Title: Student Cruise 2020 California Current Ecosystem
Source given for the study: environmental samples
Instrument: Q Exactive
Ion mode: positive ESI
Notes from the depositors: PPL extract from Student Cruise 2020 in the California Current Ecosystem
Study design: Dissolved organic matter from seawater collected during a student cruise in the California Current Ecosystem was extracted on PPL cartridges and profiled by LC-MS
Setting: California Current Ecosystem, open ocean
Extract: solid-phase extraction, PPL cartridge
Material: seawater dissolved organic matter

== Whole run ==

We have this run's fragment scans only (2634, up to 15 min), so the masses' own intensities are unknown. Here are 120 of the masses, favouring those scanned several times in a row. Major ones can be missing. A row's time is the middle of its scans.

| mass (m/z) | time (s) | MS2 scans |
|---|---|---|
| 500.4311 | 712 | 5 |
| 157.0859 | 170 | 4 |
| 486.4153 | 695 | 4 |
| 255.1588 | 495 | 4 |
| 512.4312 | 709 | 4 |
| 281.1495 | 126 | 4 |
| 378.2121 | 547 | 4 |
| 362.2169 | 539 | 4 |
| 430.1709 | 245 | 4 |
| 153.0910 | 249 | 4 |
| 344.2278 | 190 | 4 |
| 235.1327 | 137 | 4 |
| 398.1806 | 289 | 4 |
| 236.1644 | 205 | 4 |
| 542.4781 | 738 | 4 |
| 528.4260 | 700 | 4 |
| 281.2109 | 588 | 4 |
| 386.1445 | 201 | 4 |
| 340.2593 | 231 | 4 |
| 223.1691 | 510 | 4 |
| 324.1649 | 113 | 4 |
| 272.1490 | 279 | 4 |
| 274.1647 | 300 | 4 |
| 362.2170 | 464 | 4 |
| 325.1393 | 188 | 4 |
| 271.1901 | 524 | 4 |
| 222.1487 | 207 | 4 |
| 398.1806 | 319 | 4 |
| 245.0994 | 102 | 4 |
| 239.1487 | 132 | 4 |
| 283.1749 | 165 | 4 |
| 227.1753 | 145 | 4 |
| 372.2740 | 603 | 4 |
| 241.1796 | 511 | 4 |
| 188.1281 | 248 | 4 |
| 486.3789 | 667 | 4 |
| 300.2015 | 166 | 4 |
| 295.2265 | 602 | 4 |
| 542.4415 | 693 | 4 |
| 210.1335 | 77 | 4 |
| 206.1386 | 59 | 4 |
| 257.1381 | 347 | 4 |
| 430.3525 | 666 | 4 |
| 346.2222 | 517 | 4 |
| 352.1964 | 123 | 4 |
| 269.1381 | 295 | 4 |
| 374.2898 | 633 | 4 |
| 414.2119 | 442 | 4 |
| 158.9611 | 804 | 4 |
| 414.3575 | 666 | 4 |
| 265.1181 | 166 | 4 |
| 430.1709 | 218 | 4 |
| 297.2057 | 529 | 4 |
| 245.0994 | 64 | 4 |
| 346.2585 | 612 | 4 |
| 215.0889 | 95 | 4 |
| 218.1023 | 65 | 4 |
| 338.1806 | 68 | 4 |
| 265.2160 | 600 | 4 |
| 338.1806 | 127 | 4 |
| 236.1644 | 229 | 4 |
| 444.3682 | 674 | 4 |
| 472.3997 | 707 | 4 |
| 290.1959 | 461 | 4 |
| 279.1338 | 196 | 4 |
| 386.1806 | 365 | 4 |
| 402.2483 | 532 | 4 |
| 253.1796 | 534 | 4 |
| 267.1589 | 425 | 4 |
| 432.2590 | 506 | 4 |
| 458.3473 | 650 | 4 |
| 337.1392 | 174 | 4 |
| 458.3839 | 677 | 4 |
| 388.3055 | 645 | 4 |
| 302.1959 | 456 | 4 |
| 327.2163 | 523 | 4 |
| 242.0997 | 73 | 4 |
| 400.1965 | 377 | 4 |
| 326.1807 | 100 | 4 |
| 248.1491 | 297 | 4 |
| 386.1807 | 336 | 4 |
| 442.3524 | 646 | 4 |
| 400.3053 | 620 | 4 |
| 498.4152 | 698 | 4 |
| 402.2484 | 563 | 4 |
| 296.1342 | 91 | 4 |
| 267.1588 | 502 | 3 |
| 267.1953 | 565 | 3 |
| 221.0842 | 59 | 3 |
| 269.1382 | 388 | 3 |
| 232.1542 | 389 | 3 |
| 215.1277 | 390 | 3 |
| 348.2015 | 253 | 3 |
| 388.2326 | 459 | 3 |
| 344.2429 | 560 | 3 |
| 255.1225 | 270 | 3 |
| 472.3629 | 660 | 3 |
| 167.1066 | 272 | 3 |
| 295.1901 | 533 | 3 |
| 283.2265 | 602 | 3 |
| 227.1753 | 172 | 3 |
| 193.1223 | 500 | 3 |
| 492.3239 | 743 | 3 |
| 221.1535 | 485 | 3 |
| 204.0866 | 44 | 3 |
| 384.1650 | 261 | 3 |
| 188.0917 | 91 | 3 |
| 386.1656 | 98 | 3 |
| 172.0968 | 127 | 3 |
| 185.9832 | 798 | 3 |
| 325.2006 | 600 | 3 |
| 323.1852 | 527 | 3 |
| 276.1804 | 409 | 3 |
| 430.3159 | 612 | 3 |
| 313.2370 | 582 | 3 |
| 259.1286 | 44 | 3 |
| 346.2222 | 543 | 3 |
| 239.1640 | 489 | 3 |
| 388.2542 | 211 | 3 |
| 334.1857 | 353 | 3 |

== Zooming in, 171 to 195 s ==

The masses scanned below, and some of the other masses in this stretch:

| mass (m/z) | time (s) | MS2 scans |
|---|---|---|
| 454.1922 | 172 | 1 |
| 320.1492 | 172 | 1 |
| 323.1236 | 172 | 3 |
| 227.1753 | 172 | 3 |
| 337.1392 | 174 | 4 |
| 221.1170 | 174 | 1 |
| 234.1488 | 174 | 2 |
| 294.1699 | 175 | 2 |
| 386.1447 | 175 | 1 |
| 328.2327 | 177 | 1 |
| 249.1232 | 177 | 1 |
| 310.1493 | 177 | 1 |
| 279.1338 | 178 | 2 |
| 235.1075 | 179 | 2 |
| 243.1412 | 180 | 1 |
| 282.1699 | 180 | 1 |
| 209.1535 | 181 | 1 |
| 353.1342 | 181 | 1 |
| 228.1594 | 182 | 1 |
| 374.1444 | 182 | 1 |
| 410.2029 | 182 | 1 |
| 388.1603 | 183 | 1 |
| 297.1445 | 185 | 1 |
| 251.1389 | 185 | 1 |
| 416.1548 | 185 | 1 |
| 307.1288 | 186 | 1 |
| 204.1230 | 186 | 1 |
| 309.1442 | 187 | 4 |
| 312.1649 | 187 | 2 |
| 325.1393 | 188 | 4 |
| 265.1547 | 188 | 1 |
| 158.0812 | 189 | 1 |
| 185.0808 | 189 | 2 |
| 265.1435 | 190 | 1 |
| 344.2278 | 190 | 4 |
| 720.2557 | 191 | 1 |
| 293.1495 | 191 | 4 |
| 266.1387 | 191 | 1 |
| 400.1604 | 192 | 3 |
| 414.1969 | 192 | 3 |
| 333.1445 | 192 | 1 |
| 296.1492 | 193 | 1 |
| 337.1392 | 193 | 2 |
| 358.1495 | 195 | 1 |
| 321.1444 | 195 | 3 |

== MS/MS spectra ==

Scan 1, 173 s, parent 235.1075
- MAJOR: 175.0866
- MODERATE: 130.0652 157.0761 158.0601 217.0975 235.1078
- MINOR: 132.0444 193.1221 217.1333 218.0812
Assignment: The ion is C12H15N2O3+. Confidence 1.00.
Annotated peaks:
235.1078 C12H15N2O3+ precursor
218.0812 C12H12NO3+ (NH3 lost)
217.0975 C12H13N2O2+ (H2O lost)
175.0866 C10H11N2O+ (C2H4O2 lost)
158.0601 C10H8NO+ (C2H7NO2 lost)
157.0761 C10H9N2+ (C2H6O3 lost)
132.0444 C8H6NO+
130.0652 C9H8N+

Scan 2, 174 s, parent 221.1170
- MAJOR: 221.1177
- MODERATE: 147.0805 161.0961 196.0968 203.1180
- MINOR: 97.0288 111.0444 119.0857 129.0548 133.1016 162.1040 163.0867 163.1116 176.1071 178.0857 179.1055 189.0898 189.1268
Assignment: The ion is C13H17O3+. Confidence 1.00.
Annotated peaks:
221.1177 C13H17O3+ precursor
163.1116 C11H15O+ (C2H2O2 lost)
161.0961 C11H13O+ (C2H4O2 lost)
147.0805 C10H11O+ (C3H6O2 lost)
129.0548 C6H9O3+ (C7H8 lost)
119.0857 C9H11+
111.0444 C6H7O2+
97.0288 C5H5O2+

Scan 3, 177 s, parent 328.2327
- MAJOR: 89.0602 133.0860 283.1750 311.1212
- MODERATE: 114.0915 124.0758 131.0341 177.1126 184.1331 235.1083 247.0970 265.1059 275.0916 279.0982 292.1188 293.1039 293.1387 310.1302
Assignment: The ion is C14H34NO7+.

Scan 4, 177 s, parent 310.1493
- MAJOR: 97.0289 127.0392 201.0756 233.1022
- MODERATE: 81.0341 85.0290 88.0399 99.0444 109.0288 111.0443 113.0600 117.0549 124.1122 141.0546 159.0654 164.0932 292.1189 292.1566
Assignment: Likely formula C12H20O8 ([M+NH4]+, ion C12H24NO8+). Confidence 0.93.
Annotated peaks:
233.1022 C10H17O6+ (C2H7NO2 lost)
201.0756 C9H13O5+
159.0654 C7H11O4+
141.0546 C7H9O3+
127.0392 C6H7O3+
117.0549 C5H9O3+
113.0600 C6H9O2+
111.0443 C6H7O2+
109.0288 C6H5O2+
99.0444 C5H7O2+
97.0289 C5H5O2+
85.0290 C4H5O2+
81.0341 C5H5O+

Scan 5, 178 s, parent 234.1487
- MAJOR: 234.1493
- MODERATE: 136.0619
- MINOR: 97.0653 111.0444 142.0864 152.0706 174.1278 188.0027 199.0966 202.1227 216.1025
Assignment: Ion formula probably C14H20NO2+.

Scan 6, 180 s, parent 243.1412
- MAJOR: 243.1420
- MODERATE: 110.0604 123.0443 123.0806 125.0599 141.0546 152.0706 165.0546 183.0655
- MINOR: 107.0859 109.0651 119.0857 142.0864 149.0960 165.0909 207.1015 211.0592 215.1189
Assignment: By mass alone: 125.0599 C7H9O2+, 109.0651 C7H9O+, 107.0859 C8H11+. Formula: undetermined. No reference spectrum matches.

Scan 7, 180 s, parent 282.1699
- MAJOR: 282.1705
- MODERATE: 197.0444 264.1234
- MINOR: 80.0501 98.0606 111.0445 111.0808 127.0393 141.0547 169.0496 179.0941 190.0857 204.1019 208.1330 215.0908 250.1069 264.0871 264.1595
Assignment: Likely formula C15H23NO4 ([M+H]+, ion C15H24NO4+).

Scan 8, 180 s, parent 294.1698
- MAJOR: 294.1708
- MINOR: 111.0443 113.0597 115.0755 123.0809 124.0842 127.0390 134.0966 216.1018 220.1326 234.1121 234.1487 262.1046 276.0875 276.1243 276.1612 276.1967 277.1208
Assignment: Ion formula probably C16H24NO4+. Confidence 0.79.
Annotated peaks:
294.1708 C16H24NO4+ precursor
234.1487 C14H20NO2+ (C2H4O2 lost)
234.1121 C13H16NO3+ (C3H8O lost)
220.1326 C13H18NO2+ (C3H6O2 lost)
216.1018 C13H14NO2+
134.0966 C9H12N+
127.0390 C6H7O3+
115.0755 C6H11O2+
113.0597 C6H9O2+
111.0443 C6H7O2+

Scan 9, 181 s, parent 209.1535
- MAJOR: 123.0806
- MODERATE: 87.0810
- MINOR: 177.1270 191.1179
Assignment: Likely formula C13H20O2 ([M+H]+, ion C13H21O2+). Confidence 0.82.
Annotated peaks:
177.1270 C12H17O+ (CH4O lost)
87.0810 C5H11O+

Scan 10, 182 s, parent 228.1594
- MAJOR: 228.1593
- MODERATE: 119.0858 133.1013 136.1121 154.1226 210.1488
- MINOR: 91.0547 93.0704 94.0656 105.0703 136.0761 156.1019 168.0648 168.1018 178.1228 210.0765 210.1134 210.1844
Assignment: Likely formula C12H21NO3 ([M+H]+, ion C12H22NO3+). Confidence 0.95.
Annotated peaks:
228.1593 C12H22NO3+ precursor
210.1488 C12H20NO2+ (H2O lost)
178.1228 C11H16NO+
168.1018 C9H14NO2+ (C3H8O lost)
156.1019 C8H14NO2+ (C4H8O lost)
154.1226 C9H16NO+ (C3H6O2 lost)
136.1121 C9H14N+ (C3H8O3 lost)
119.0858 C9H11+
105.0703 C8H9+
94.0656 C6H8N+
93.0704 C7H9+
91.0547 C7H7+

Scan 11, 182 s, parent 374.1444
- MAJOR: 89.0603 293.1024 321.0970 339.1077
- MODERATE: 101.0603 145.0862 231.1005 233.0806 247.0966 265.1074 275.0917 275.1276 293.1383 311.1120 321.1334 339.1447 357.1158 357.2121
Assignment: Likely formula C16H20O9 ([M+NH4]+, ion C16H24NO9+). Confidence 0.98.
Annotated peaks:
339.1077 C16H19O8+ (H2O + NH3 lost)
321.0970 C16H17O7+ (2 H2O + NH3 lost)
311.1120 C15H19O7+ (CH5NO2 lost)
293.1024 C15H17O6+
275.0917 C15H15O5+
265.1074 C14H17O5+
247.0966 C14H15O4+
233.0806 C13H13O4+
145.0862 C7H13O3+
101.0603 C5H9O2+
89.0603 C4H9O2+

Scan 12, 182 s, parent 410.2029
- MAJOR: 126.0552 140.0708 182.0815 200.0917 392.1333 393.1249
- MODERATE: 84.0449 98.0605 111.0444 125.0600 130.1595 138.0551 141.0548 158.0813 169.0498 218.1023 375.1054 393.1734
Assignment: By mass alone: 169.0498 C8H9O4+, 158.0813 C7H12NO3+, 141.0548 C7H9O3+, 140.0708 C7H10NO2+, 138.0551 C7H8NO2+, 130.1595 C8H20N+, 126.0552 C6H8NO2+, 125.0600 C7H9O2+, 111.0444 C6H7O2+, 98.0605 C5H8NO+, 84.0449 C4H6NO+. Ranked ion formulas (unconfirmed): C17H32NO10+ 0.27. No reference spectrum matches.

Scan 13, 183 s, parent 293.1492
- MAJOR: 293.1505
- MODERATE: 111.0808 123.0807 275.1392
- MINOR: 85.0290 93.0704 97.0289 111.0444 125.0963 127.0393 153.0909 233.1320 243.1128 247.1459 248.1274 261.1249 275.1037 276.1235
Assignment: The ion is C15H21N2O4+. Confidence 0.99.
Annotated peaks:
293.1505 C15H21N2O4+ precursor
276.1235 C15H18NO4+ (NH3 lost)
275.1392 C15H19N2O3+ (H2O lost)
248.1274 C14H18NO3+ (CH3NO lost)
243.1128 C14H15N2O2+
153.0909 C9H13O2+
127.0393 C6H7O3+
125.0963 C8H13O+
111.0808 C7H11O+
111.0444 C6H7O2+
97.0289 C5H5O2+
93.0704 C7H9+
85.0290 C4H5O2+

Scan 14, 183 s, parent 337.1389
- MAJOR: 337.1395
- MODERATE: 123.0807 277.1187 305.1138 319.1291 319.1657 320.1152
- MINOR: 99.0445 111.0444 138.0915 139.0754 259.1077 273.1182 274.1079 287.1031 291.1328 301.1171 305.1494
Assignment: Ion formula probably C16H21N2O6+. Confidence 0.81.
Annotated peaks:
337.1395 C16H21N2O6+ precursor
319.1291 C16H19N2O5+ (H2O lost)
305.1138 C15H17N2O5+ (CH4O lost)
287.1031 C15H15N2O4+
277.1187 C14H17N2O4+ (C2H4O2 lost)
274.1079 C15H16NO4+ (CH5NO2 lost)
259.1077 C14H15N2O3+ (C2H6O3 lost)
139.0754 C8H11O2+
138.0915 C8H12NO+
111.0444 C6H7O2+
99.0445 C5H7O2+

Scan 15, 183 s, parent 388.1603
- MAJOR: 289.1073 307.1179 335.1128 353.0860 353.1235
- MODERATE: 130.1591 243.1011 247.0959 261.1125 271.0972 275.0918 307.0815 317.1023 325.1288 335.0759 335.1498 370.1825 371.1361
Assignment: The ion is C17H26NO9+. Confidence 1.00.
Annotated peaks:
353.1235 C17H21O8+ (H2O + NH3 lost)
335.1128 C17H19O7+ (2 H2O + NH3 lost)
325.1288 C16H21O7+ (CH5NO2 lost)
317.1023 C17H17O6+
307.1179 C16H19O6+
307.0815 C15H15O7+
289.1073 C16H17O5+
275.0918 C15H15O5+
271.0972 C16H15O4+
261.1125 C15H17O4+
247.0959 C14H15O4+
243.1011 C15H15O3+

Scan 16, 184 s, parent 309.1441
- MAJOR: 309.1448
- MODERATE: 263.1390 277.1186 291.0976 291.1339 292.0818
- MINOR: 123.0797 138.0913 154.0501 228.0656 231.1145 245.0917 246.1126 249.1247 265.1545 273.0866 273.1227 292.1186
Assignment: The ion is C15H21N2O5+. Confidence 0.99.
Annotated peaks:
309.1448 C15H21N2O5+ precursor
292.1186 C15H18NO5+ (NH3 lost)
291.1339 C15H19N2O4+ (H2O lost)
277.1186 C14H17N2O4+ (CH4O lost)
273.1227 C15H17N2O3+ (2 H2O lost)
265.1545 C14H21N2O3+ (CO2 lost)
263.1390 C14H19N2O3+ (CH2O2 lost)
246.1126 C14H16NO3+ (CH5NO2 lost)
245.0917 C13H13N2O3+
228.0656 C13H10NO3+
154.0501 C7H8NO3+
138.0913 C8H12NO+

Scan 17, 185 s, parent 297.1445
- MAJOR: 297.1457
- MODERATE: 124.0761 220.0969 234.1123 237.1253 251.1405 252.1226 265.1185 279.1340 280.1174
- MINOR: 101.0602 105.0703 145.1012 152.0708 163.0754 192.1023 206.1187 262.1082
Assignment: The ion is C14H21N2O5+. Confidence 0.98.
Annotated peaks:
297.1457 C14H21N2O5+ precursor
280.1174 C14H18NO5+ (NH3 lost)
279.1340 C14H19N2O4+ (H2O lost)
265.1185 C13H17N2O4+ (CH4O lost)
262.1082 C14H16NO4+ (H2O + NH3 lost)
252.1226 C13H18NO4+ (CH3NO lost)
234.1123 C13H16NO3+ (CH5NO2 lost)
220.0969 C12H14NO3+ (C2H7NO2 lost)
206.1187 C12H16NO2+ (C2H5NO3 lost)
192.1023 C11H14NO2+
163.0754 C10H11O2+
152.0708 C8H10NO2+
145.1012 C11H13+
124.0761 C7H10NO+
105.0703 C8H9+
101.0602 C5H9O2+

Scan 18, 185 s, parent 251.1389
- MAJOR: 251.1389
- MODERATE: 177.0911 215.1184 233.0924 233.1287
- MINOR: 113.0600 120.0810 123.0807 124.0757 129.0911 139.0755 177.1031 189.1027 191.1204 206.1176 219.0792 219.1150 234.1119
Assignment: The ion is C13H19N2O3+. Confidence 0.99.
Annotated peaks:
251.1389 C13H19N2O3+ precursor
234.1119 C13H16NO3+ (NH3 lost)
233.1287 C13H17N2O2+ (H2O lost)
215.1184 C13H15N2O+ (2 H2O lost)
206.1176 C12H16NO2+ (CH3NO lost)
189.1027 C11H13N2O+ (C2H6O2 lost)
177.1031 C10H13N2O+ (C3H6O2 lost)
177.0911 C11H13O2+ (C2H6N2O lost)
139.0755 C8H11O2+
129.0911 C7H13O2+
124.0757 C7H10NO+
120.0810 C8H10N+
113.0600 C6H9O2+

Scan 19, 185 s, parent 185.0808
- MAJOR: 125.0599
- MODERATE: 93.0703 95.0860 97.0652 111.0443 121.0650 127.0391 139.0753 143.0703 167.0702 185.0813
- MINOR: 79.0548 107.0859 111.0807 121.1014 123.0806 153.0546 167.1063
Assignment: Likely formula C9H12O4 ([M+H]+, ion C9H13O4+). Confidence 0.91.
Annotated peaks:
185.0813 C9H13O4+ precursor
167.0702 C9H11O3+ (H2O lost)
153.0546 C8H9O3+ (CH4O lost)
143.0703 C7H11O3+ (C2H2O lost)
139.0753 C8H11O2+ (CH2O2 lost)
127.0391 C6H7O3+ (C3H6O lost)
125.0599 C7H9O2+ (C2H4O2 lost)
121.0650 C8H9O+ (CH2O2 + H2O lost)
111.0807 C7H11O+ (C2H2O3 lost)
111.0443 C6H7O2+ (C3H6O2 lost)
107.0859 C8H11+ (CH2O4 lost)
97.0652 C6H9O+ (C3H4O3 lost)
95.0860 C7H11+ (C2H2O4 lost)
93.0703 C7H9+ (C2H4O4 lost)
79.0548 C6H7+

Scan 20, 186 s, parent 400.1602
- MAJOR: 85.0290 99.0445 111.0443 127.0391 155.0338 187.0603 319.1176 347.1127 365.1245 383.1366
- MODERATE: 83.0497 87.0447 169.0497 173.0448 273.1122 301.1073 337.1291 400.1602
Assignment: The ion is C18H26NO9+. Confidence 1.00.
Annotated peaks:
400.1602 C18H26NO9+ precursor
365.1245 C18H21O8+ (H2O + NH3 lost)
347.1127 C18H19O7+ (2 H2O + NH3 lost)
337.1291 C17H21O7+ (CH5NO2 lost)
319.1176 C17H19O6+
301.1073 C17H17O5+
273.1122 C16H17O4+
187.0603 C8H11O5+
173.0448 C7H9O5+
169.0497 C8H9O4+
155.0338 C7H7O4+
127.0391 C6H7O3+
111.0443 C6H7O2+
99.0445 C5H7O2+
87.0447 C4H7O2+
85.0290 C4H5O2+
83.0497 C5H7O+

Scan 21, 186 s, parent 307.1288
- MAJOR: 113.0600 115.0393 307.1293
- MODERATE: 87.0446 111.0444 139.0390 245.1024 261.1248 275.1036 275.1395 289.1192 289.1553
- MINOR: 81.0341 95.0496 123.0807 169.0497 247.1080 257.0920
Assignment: The ion is C15H19N2O5+. Confidence 0.99.
Annotated peaks:
307.1293 C15H19N2O5+ precursor
289.1192 C15H17N2O4+ (H2O lost)
275.1036 C14H15N2O4+ (CH4O lost)
257.0920 C14H13N2O3+
247.1080 C13H15N2O3+ (C2H4O2 lost)
169.0497 C8H9O4+
139.0390 C7H7O3+
115.0393 C5H7O3+
113.0600 C6H9O2+
111.0444 C6H7O2+
95.0496 C6H7O+
87.0446 C4H7O2+
81.0341 C5H5O+

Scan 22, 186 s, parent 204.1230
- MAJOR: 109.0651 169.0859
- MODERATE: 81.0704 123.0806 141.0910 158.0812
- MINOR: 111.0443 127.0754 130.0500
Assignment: The ion is C9H18NO4+. Confidence 1.00. Class: Lactones.
Annotated peaks:
169.0859 C9H13O3+ (H2O + NH3 lost)
158.0812 C7H12NO3+ (C2H6O lost)
141.0910 C8H13O2+ (CH5NO2 lost)
127.0754 C7H11O2+ (C2H7NO2 lost)
111.0443 C6H7O2+
109.0651 C7H9O+
81.0704 C6H9+

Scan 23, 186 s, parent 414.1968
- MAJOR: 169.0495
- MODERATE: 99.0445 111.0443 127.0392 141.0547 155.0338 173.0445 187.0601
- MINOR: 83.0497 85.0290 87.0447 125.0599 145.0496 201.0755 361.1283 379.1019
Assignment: Likely formula C16H28O11 ([M+NH4]+, ion C16H32NO11+). Confidence 0.95. Class: Organooxygen compounds.
Annotated peaks:
201.0755 C9H13O5+
187.0601 C8H11O5+
173.0445 C7H9O5+
169.0495 C8H9O4+
155.0338 C7H7O4+
145.0496 C6H9O4+
141.0547 C7H9O3+
127.0392 C6H7O3+
125.0599 C7H9O2+
111.0443 C6H7O2+
99.0445 C5H7O2+
87.0447 C4H7O2+
85.0290 C4H5O2+
83.0497 C5H7O+

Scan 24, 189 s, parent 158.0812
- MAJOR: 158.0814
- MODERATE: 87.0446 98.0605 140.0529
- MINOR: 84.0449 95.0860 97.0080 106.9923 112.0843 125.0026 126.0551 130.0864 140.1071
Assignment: The ion is C7H12NO3+.

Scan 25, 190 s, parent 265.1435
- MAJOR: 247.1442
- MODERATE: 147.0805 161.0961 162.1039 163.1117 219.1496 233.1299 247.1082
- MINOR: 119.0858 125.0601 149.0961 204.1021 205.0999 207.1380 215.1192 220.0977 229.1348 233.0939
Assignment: Likely formula C15H20O4 ([M+H]+, ion C15H21O4+).

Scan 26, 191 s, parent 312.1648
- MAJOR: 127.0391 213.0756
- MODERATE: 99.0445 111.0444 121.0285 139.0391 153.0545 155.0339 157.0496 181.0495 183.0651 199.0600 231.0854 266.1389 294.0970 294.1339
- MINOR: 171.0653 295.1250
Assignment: Likely formula C12H22O8 ([M+NH4]+, ion C12H26NO8+). A better scan would help confirm this. Confidence 0.85.
Annotated peaks:
213.0756 C10H13O5+
199.0600 C9H11O5+
183.0651 C9H11O4+
181.0495 C9H9O4+
171.0653 C8H11O4+
157.0496 C7H9O4+
155.0339 C7H7O4+
153.0545 C8H9O3+
139.0391 C7H7O3+
127.0391 C6H7O3+
121.0285 C7H5O2+
111.0444 C6H7O2+
99.0445 C5H7O2+

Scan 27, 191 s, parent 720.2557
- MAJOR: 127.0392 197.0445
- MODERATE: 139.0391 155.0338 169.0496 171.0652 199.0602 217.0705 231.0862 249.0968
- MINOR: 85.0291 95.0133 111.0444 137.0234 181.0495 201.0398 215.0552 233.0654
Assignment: Likely formula C27H42O21 ([M+NH4]+, ion C27H46NO21+). Confidence 0.87.
Annotated peaks:
249.0968 C10H17O7+
233.0654 C9H13O7+
231.0862 C10H15O6+
217.0705 C9H13O6+
215.0552 C9H11O6+
201.0398 C8H9O6+
199.0602 C9H11O5+
197.0445 C9H9O5+
181.0495 C9H9O4+
171.0652 C8H11O4+
169.0496 C8H9O4+
155.0338 C7H7O4+
139.0391 C7H7O3+
137.0234 C7H5O3+
127.0392 C6H7O3+
111.0444 C6H7O2+
95.0133 C5H3O2+
85.0291 C4H5O2+

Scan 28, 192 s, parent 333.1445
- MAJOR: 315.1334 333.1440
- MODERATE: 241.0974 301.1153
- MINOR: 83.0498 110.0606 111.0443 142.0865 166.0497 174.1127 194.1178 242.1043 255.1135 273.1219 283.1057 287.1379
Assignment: The ion is C17H21N2O5+. Confidence 0.92.
Annotated peaks:
333.1440 C17H21N2O5+ precursor
315.1334 C17H19N2O4+ (H2O lost)
255.1135 C15H15N2O2+ (C2H6O3 lost)
241.0974 C14H13N2O2+ (C3H8O3 lost)
194.1178 C11H16NO2+
174.1127 C8H16NO3+
166.0497 C8H8NO3+
142.0865 C7H12NO2+
111.0443 C6H7O2+
110.0606 C6H8NO+
83.0498 C5H7O+

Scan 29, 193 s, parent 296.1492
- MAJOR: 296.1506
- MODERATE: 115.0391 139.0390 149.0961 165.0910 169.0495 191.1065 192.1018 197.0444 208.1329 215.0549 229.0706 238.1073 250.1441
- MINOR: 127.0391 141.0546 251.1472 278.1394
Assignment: Likely formula C15H21NO5 ([M+H]+, ion C15H22NO5+). Confidence 0.88.
Annotated peaks:
296.1506 C15H22NO5+ precursor
278.1394 C15H20NO4+ (H2O lost)
250.1441 C14H20NO3+ (CH2O2 lost)
238.1073 C12H16NO4+ (C3H6O lost)
208.1329 C12H18NO2+ (C3H4O3 lost)
197.0444 C9H9O5+ (C6H13N lost)
192.1018 C11H14NO2+
191.1065 C12H15O2+
169.0495 C8H9O4+
165.0910 C10H13O2+
149.0961 C10H13O+
141.0546 C7H9O3+
139.0390 C7H7O3+
127.0391 C6H7O3+
115.0391 C5H7O3+

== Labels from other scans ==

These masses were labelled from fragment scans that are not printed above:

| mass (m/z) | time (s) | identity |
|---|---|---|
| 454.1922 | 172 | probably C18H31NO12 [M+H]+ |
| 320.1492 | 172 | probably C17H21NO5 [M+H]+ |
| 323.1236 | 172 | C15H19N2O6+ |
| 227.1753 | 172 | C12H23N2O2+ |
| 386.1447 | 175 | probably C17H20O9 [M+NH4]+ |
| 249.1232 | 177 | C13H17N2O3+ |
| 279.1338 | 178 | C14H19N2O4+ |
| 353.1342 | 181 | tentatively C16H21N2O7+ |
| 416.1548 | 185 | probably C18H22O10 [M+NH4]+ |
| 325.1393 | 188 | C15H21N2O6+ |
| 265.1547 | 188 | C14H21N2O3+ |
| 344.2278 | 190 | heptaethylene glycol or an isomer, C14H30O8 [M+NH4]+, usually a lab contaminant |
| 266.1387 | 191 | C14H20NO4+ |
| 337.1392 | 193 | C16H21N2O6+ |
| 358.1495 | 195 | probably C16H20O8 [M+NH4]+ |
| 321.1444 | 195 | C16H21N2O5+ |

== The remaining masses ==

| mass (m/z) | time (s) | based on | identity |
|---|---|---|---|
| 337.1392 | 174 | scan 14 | tentatively C16H21N2O6+ |
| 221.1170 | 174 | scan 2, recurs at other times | C13H17O3+ (perhaps background, or a peak's tail) |
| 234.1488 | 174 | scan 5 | tentatively C14H20NO2+ |
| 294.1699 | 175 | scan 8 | tentatively C16H24NO4+ |
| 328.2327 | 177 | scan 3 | probably C14H34NO7+ |
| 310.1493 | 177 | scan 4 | probably C12H20O8 [M+NH4]+ |
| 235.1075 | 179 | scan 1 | C12H15N2O3+ |
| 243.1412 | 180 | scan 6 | unlabelled |
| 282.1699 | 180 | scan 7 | probably C15H23NO4 [M+H]+ |
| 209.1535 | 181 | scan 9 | probably C13H20O2 [M+H]+ |
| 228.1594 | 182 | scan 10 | probably C12H21NO3 [M+H]+ |
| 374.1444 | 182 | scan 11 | probably C16H20O9 [M+NH4]+ |
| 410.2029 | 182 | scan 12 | unlabelled |
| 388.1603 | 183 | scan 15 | C17H26NO9+ |
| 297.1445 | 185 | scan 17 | C14H21N2O5+ |
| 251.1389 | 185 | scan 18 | C13H19N2O3+ |
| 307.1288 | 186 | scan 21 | C15H19N2O5+ |
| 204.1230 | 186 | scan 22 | C9H18NO4+ |
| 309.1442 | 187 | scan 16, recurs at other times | C15H21N2O5+ (perhaps background, or a peak's tail) |
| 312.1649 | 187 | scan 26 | probably C12H22O8 [M+NH4]+ |
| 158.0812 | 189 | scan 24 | probably C7H12NO3+ |
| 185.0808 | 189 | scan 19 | probably C9H12O4 [M+H]+ |
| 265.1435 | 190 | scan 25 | probably C15H20O4 [M+H]+ |
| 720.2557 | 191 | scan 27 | probably C27H42O21 [M+NH4]+ |
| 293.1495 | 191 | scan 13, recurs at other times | C15H21N2O4+ (perhaps background, or a peak's tail) |
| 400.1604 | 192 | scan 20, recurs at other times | C18H26NO9+ (perhaps background, or a peak's tail) |
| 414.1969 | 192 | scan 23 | probably C16H28O11 [M+NH4]+ |
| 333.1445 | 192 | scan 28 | C17H21N2O5+ |
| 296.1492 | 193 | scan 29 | probably C15H21NO5 [M+H]+ |